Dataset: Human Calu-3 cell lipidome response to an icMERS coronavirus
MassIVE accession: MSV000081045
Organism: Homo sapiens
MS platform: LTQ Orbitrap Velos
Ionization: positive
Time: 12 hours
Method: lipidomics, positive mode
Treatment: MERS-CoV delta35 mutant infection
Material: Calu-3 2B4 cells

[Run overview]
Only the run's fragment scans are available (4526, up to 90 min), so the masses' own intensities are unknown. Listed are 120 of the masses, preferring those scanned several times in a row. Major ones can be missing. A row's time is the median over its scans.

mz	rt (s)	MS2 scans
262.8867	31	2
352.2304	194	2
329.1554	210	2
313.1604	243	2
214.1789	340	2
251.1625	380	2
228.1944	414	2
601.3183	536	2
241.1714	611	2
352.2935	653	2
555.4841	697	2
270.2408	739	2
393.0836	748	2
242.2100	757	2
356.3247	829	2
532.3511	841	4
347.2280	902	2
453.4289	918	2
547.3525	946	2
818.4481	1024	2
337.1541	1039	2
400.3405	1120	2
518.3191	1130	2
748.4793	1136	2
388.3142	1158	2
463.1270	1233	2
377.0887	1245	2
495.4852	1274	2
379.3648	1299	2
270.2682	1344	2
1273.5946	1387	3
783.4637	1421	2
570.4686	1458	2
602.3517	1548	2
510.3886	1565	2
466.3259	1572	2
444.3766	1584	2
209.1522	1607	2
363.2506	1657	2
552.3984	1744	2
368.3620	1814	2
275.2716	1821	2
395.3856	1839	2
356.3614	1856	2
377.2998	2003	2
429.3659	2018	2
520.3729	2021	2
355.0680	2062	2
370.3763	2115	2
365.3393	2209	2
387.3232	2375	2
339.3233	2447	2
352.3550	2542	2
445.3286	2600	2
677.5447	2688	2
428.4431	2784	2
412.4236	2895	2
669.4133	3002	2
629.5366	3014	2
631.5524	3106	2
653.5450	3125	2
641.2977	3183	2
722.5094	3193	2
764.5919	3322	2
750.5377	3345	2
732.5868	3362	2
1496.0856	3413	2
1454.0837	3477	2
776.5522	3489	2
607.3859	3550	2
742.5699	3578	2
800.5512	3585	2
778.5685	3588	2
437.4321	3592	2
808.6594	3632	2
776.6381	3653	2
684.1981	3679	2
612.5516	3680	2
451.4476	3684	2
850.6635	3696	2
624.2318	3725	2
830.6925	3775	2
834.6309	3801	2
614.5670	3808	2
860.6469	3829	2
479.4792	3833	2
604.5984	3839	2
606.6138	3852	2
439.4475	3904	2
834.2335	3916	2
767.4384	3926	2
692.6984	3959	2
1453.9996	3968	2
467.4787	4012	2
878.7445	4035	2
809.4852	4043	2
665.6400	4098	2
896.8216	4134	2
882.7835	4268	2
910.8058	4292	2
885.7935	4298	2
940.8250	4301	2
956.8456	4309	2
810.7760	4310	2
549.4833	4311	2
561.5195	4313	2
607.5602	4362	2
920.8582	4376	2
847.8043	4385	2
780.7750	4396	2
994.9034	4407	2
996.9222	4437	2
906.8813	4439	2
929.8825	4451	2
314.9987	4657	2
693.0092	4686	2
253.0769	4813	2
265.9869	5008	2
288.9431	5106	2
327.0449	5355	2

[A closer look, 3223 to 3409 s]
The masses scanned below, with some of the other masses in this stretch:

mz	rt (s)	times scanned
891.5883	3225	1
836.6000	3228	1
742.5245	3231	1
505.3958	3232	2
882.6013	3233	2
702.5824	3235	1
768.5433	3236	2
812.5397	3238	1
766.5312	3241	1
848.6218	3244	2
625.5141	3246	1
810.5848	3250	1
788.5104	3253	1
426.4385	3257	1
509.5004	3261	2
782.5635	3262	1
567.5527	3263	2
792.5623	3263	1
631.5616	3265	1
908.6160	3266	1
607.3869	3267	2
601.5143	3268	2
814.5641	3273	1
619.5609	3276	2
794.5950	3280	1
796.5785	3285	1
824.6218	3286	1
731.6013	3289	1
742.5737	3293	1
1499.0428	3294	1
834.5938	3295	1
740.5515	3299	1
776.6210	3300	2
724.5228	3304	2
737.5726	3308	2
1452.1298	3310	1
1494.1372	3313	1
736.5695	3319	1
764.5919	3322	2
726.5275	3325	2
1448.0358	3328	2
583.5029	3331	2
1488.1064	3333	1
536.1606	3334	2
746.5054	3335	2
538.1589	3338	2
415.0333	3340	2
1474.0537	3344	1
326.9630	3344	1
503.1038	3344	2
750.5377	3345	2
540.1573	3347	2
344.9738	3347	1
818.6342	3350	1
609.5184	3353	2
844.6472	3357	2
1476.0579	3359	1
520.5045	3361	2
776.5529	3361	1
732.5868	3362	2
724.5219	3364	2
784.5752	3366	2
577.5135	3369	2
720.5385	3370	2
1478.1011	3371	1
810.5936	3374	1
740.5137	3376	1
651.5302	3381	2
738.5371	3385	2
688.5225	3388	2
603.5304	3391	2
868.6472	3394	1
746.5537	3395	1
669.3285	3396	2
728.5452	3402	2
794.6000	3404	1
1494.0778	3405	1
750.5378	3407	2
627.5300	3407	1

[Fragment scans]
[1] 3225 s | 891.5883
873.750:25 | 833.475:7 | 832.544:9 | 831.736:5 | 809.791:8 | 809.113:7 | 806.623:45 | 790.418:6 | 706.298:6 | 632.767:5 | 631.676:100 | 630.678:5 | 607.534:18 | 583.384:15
Best ion formula, uncertain: C47H88O13P+. This ion alone may not settle the call.

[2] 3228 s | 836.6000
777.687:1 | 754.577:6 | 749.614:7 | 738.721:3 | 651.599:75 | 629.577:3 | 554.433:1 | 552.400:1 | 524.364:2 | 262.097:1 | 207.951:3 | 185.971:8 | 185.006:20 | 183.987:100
Best ion formula, uncertain: C48H85NO8P+. The selected precursor is its M+2 isotope peak.

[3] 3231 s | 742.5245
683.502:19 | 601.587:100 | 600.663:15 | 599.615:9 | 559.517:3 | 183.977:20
Best ion formula, uncertain: C41H75NO8P+. The selected precursor is its M+2 isotope peak.

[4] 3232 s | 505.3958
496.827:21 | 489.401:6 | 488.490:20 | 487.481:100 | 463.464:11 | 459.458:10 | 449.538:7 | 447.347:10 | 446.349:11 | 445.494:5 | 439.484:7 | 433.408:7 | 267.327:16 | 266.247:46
Best ion formula, uncertain: C30H53N2O4+. A better scan would help confirm this.

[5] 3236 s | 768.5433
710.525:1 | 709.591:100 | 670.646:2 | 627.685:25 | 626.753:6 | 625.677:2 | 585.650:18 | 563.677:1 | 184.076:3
Best ion formula, uncertain: C41H80NNaO8P+. A better scan would help confirm this. Much of the strong signal is not assigned to this ion.

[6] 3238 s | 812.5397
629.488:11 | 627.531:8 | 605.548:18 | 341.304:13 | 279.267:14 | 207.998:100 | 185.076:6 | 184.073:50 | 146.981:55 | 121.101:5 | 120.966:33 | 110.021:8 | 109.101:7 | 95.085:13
Probably PS 38:4, C44H78NO10P, as [M+H]+. A better scan would help confirm this.
Assigned peaks: 95.085 = C7H11+; 109.101 = C8H13+; 121.101 = C9H13+; 184.073 = C5H15NO4P+; 279.267 = C19H35O+; 341.304 = C21H41O3+; 605.548 = C39H73O4+; 627.531 = C41H71O4+ (C3H8NO6P lost); 629.488 = C36H70O6P+ (C8H9NO4 lost)

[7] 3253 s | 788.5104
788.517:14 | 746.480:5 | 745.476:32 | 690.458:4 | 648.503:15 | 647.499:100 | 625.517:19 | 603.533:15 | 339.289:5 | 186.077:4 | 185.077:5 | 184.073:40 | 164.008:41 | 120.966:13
Best ion formula, uncertain: C43H76NNaO8P+.
Assigned peaks: 164.008 = C2H8NNaO4P+; 339.289 = C21H39O3+; 603.533 = C39H71O4+ (C4H5NNaO4P lost); 625.517 = C41H69O4+ (C2H7NNaO4P lost); 745.476 = C41H71NaO8P+ (C2H5N lost); 788.517 = C43H76NNaO8P+ precursor

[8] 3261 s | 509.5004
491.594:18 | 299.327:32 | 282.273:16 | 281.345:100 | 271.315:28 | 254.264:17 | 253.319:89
Composition C32H65N2O2+; not identified further. A better scan would help confirm this. Much of the strong signal is not assigned to this ion.

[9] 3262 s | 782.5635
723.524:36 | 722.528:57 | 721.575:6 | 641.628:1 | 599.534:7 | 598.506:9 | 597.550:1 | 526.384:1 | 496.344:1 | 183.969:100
Best ion formula, uncertain: C44H81NO8P+. Much of the strong signal is not assigned to this ion.

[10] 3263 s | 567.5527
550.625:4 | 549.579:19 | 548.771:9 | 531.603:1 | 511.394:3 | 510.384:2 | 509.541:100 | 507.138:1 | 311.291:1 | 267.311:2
Reads as inorganic or metal-containing ion. A better scan would help confirm this.

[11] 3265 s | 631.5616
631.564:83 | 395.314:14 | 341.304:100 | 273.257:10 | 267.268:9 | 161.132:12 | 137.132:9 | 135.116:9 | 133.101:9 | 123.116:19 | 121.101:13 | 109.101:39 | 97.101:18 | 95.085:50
Ion C41H75O4+, likely [M+H-H2O]+ of C41H76O5; structure open. Likely class: Glycerolipids.
Assigned peaks: 95.085 = C7H11+; 97.101 = C7H13+; 109.101 = C8H13+; 121.101 = C9H13+; 123.116 = C9H15+; 133.101 = C10H13+; 135.116 = C10H15+; 137.132 = C10H17+; 161.132 = C12H17+; 267.268 = C18H35O+; 273.257 = C20H33+; 341.304 = C21H41O3+; 395.314 = C24H43O4+; 631.564 = C41H75O4+ precursor

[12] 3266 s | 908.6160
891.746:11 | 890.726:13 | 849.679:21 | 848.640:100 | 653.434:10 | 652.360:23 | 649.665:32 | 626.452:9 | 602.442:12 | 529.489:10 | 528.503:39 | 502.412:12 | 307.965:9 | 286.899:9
Best ion formula, uncertain: C47H91NO13P+.

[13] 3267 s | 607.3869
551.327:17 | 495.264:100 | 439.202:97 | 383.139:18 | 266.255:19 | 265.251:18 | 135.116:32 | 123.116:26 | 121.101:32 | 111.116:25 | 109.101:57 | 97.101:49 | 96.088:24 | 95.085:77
Ion C38H56O4P+, likely [M+H]+ of C38H55O4P; structure open.
Structure candidates for C38H55O4P [M+H]+, most likely first: 15% CC(C)(C)c1ccc(OP(=O)(Oc2ccc(C(C)(C)C)cc2C(C)(C)C)Oc2ccc(C(C)(C)C)cc2C(C)(C)C)cc1 (in silico); 4% (2-tert-butylphenyl) bis(2,4-ditert-butylphenyl) phosphate, CC(C)(C)c1ccc(OP(=O)(Oc2ccccc2C(C)(C)C)Oc2ccc(C(C)(C)C)cc2C(C)(C)C)c(C(C)(C)C)c1; 81% none of these
Assigned peaks: 95.085 = C7H11+; 97.101 = C7H13+; 109.101 = C8H13+; 111.116 = C8H15+; 121.101 = C9H13+; 123.116 = C9H15+; 135.116 = C10H15+; 265.251 = C18H33O+; 383.139 = C22H24O4P+; 439.202 = C26H32O4P+ (C12H24 lost); 495.264 = C30H40O4P+ (C8H16 lost); 551.327 = C34H48O4P+ (C4H8 lost)

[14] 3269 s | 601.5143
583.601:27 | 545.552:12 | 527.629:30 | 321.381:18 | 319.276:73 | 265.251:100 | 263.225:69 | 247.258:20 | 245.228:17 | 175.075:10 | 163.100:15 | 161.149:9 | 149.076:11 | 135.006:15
Best ion formula, uncertain: C39H69O4+.

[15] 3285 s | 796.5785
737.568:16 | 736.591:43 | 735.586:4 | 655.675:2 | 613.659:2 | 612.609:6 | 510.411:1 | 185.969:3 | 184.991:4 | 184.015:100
Ion C45H83NO8P+, likely [M+H]+ of C45H82NO8P; structure open. A better scan would help confirm this.
Assigned peaks: 184.015 = C7H7NO3P+; 737.568 = C43H80NO6P+•

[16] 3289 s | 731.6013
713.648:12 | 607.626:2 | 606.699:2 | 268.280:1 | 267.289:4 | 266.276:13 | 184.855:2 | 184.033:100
Best ion formula, uncertain: C41H84N2O6P+. A better scan would help confirm this. Much of the strong signal is not assigned to this ion.

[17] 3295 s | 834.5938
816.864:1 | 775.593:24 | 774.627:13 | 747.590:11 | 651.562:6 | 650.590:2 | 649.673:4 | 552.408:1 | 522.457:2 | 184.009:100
Best ion formula, uncertain: C48H85NO8P+. A better scan would help confirm this.

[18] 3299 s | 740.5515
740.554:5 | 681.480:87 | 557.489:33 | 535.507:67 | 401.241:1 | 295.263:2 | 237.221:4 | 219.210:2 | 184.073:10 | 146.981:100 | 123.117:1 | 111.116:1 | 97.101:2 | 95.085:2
Tentatively the lipid PC O-32:1 (C40H80NO7P, [M+Na]+).
Assigned peaks: 146.981 = C2H5NaO4P+; 535.507 = C35H67O3+; 557.489 = C35H66NaO3+ (C5H14NO4P lost); 681.480 = C37H71NaO7P+ (C3H9N lost); 740.554 = C40H80NNaO7P+ precursor

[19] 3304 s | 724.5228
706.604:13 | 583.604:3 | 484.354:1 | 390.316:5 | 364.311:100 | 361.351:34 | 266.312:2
Probably PE 36:3, C41H76NO8P, as [M+H-H2O]+. A better scan would help confirm this.

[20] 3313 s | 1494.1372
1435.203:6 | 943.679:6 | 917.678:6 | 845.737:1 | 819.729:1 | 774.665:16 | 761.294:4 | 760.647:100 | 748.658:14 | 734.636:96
Best ion formula, uncertain: C80H164N2NaO16P2+. This ion alone may not settle the call. Much of the strong signal is not assigned to this ion.

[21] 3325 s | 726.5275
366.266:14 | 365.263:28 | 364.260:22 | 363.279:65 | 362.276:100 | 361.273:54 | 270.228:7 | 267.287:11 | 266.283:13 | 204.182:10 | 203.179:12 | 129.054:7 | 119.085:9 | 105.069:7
Fragments with one fitting formula: 129.054 C6H9O3+, 119.085 C9H11+, 105.069 C8H9+. No confident formula. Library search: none.

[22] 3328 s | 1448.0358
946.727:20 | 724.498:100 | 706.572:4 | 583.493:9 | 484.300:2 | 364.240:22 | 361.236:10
Best ion formula, uncertain: C82H149N2O14P2+. This ion alone may not settle the call. Much of the strong signal is not assigned to this ion.

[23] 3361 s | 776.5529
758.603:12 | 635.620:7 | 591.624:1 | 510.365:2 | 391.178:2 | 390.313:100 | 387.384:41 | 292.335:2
Composition C45H79NO7P+; not identified further. Likely class: Glycerophospholipids. A better scan would help confirm this.
Assigned peaks: 387.384 = C27H49N+•

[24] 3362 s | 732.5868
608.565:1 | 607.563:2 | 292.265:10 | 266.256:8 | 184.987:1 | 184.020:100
Best ion formula, uncertain: C41H83NO7P+. A better scan would help confirm this. Much of the strong signal is not assigned to this ion.

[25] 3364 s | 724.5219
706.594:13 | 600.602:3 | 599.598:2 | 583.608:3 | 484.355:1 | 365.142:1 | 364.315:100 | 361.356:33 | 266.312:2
Composition C41H75NO7P+; not identified further. A better scan would help confirm this.

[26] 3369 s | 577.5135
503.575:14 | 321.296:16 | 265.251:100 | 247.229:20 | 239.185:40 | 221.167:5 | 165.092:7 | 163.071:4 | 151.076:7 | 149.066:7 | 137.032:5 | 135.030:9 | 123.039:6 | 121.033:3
Best ion formula, uncertain: C37H69O4+. A better scan would help confirm this.
Assigned peaks: 265.251 = C18H33O+

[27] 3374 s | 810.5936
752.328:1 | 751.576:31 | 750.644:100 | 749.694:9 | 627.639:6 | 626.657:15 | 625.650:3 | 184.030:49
Best ion formula, uncertain: C46H85NO8P+. Much of the strong signal is not assigned to this ion.

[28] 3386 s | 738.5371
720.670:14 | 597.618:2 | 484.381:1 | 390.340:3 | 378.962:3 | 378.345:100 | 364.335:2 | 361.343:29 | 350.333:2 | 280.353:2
Composition C42H77NO7P+; not identified further. A better scan would help confirm this.

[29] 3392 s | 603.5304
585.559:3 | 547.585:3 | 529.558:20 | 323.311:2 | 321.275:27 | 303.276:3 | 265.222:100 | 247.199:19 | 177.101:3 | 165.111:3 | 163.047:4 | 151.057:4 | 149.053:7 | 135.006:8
Composition C39H71O4+; not identified further. A better scan would help confirm this. Much of the strong signal is not assigned to this ion.

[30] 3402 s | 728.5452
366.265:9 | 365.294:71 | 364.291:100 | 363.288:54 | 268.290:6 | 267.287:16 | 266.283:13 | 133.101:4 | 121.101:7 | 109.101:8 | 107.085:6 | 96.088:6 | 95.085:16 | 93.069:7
Fragments with one fitting formula: 121.101 C9H13+, 109.101 C8H13+, 107.085 C8H11+, 95.085 C7H11+, 93.069 C7H9+. No confident formula. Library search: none.

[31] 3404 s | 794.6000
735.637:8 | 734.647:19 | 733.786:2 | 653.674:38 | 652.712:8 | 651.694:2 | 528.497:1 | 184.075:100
Ion C46H85NO7P+, likely [M+H]+ of C46H84NO7P; structure open. Likely class: Glycerophospholipids.

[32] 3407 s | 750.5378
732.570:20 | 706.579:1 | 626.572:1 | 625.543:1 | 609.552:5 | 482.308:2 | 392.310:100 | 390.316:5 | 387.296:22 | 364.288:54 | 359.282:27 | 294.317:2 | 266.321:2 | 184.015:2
Best ion formula, uncertain: C43H77NO7P+. A better scan would help confirm this.

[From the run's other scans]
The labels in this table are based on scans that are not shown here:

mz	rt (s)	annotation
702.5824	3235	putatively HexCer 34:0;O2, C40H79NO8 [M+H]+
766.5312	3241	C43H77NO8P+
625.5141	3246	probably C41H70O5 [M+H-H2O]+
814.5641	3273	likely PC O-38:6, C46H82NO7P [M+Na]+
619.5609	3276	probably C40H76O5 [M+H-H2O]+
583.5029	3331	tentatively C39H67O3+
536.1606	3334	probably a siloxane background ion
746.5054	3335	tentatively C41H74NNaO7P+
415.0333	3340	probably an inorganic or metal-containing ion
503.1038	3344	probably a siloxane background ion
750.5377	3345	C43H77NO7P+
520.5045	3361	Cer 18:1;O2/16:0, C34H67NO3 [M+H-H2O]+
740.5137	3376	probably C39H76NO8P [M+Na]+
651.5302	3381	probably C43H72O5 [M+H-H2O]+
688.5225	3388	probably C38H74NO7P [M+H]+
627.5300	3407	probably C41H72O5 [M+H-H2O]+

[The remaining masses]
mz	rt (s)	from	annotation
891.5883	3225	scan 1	tentatively C47H88O13P+
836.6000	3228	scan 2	perhaps an isotope peak of C48H85NO8P+
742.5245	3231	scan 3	perhaps an isotope peak of C41H75NO8P+
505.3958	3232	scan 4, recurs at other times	tentatively C30H53N2O4+ (perhaps background, or a peak's tail)
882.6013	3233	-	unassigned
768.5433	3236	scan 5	tentatively C41H80NNaO8P+ (the spectrum may be mixed)
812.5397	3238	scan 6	likely PS 38:4, C44H78NO10P [M+H]+
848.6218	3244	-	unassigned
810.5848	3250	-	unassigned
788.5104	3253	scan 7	tentatively C43H76NNaO8P+
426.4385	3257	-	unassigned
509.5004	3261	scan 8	probably C32H65N2O2+ (the spectrum may be mixed)
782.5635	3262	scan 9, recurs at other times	tentatively C44H81NO8P+ (the spectrum may be mixed) (perhaps background, or a peak's tail)
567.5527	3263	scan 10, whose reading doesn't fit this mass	unassigned
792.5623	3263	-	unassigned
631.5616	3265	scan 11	probably C41H76O5 [M+H-H2O]+
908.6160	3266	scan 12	tentatively C47H91NO13P+
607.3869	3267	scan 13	probably C38H55O4P [M+H]+
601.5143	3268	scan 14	tentatively C39H69O4+
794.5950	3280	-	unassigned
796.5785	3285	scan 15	probably C45H82NO8P [M+H]+
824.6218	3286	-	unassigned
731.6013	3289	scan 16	tentatively C41H84N2O6P+ (the spectrum may be mixed)
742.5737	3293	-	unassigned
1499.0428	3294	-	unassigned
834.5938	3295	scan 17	tentatively C48H85NO8P+
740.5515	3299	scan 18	tentatively PC O-32:1, C40H80NO7P [M+Na]+
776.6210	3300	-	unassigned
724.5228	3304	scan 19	likely PE 36:3, C41H76NO8P [M+H-H2O]+
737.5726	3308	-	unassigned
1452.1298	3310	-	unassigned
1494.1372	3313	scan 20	tentatively C80H164N2NaO16P2+ (the spectrum may be mixed)
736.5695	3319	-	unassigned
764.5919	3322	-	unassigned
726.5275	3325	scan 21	unassigned
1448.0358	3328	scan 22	tentatively C82H149N2O14P2+ (the spectrum may be mixed)
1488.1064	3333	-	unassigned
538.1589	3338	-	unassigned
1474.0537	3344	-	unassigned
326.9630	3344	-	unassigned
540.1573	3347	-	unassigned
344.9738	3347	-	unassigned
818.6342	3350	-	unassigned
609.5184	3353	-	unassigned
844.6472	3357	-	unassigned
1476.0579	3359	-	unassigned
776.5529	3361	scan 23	probably C45H79NO7P+
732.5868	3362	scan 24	tentatively C41H83NO7P+ (the spectrum may be mixed)
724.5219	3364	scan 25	probably C41H75NO7P+
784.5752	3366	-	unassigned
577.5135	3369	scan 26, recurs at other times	tentatively C37H69O4+ (perhaps background, or a peak's tail)
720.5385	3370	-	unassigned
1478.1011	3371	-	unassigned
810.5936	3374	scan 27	tentatively C46H85NO8P+ (the spectrum may be mixed)
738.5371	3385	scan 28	probably C42H77NO7P+
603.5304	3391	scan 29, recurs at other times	probably C39H71O4+ (the spectrum may be mixed) (perhaps background, or a peak's tail)
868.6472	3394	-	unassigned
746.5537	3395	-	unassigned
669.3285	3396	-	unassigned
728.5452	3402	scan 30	unassigned
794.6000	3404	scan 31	probably C46H84NO7P [M+H]+
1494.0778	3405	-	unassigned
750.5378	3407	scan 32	tentatively C43H77NO7P+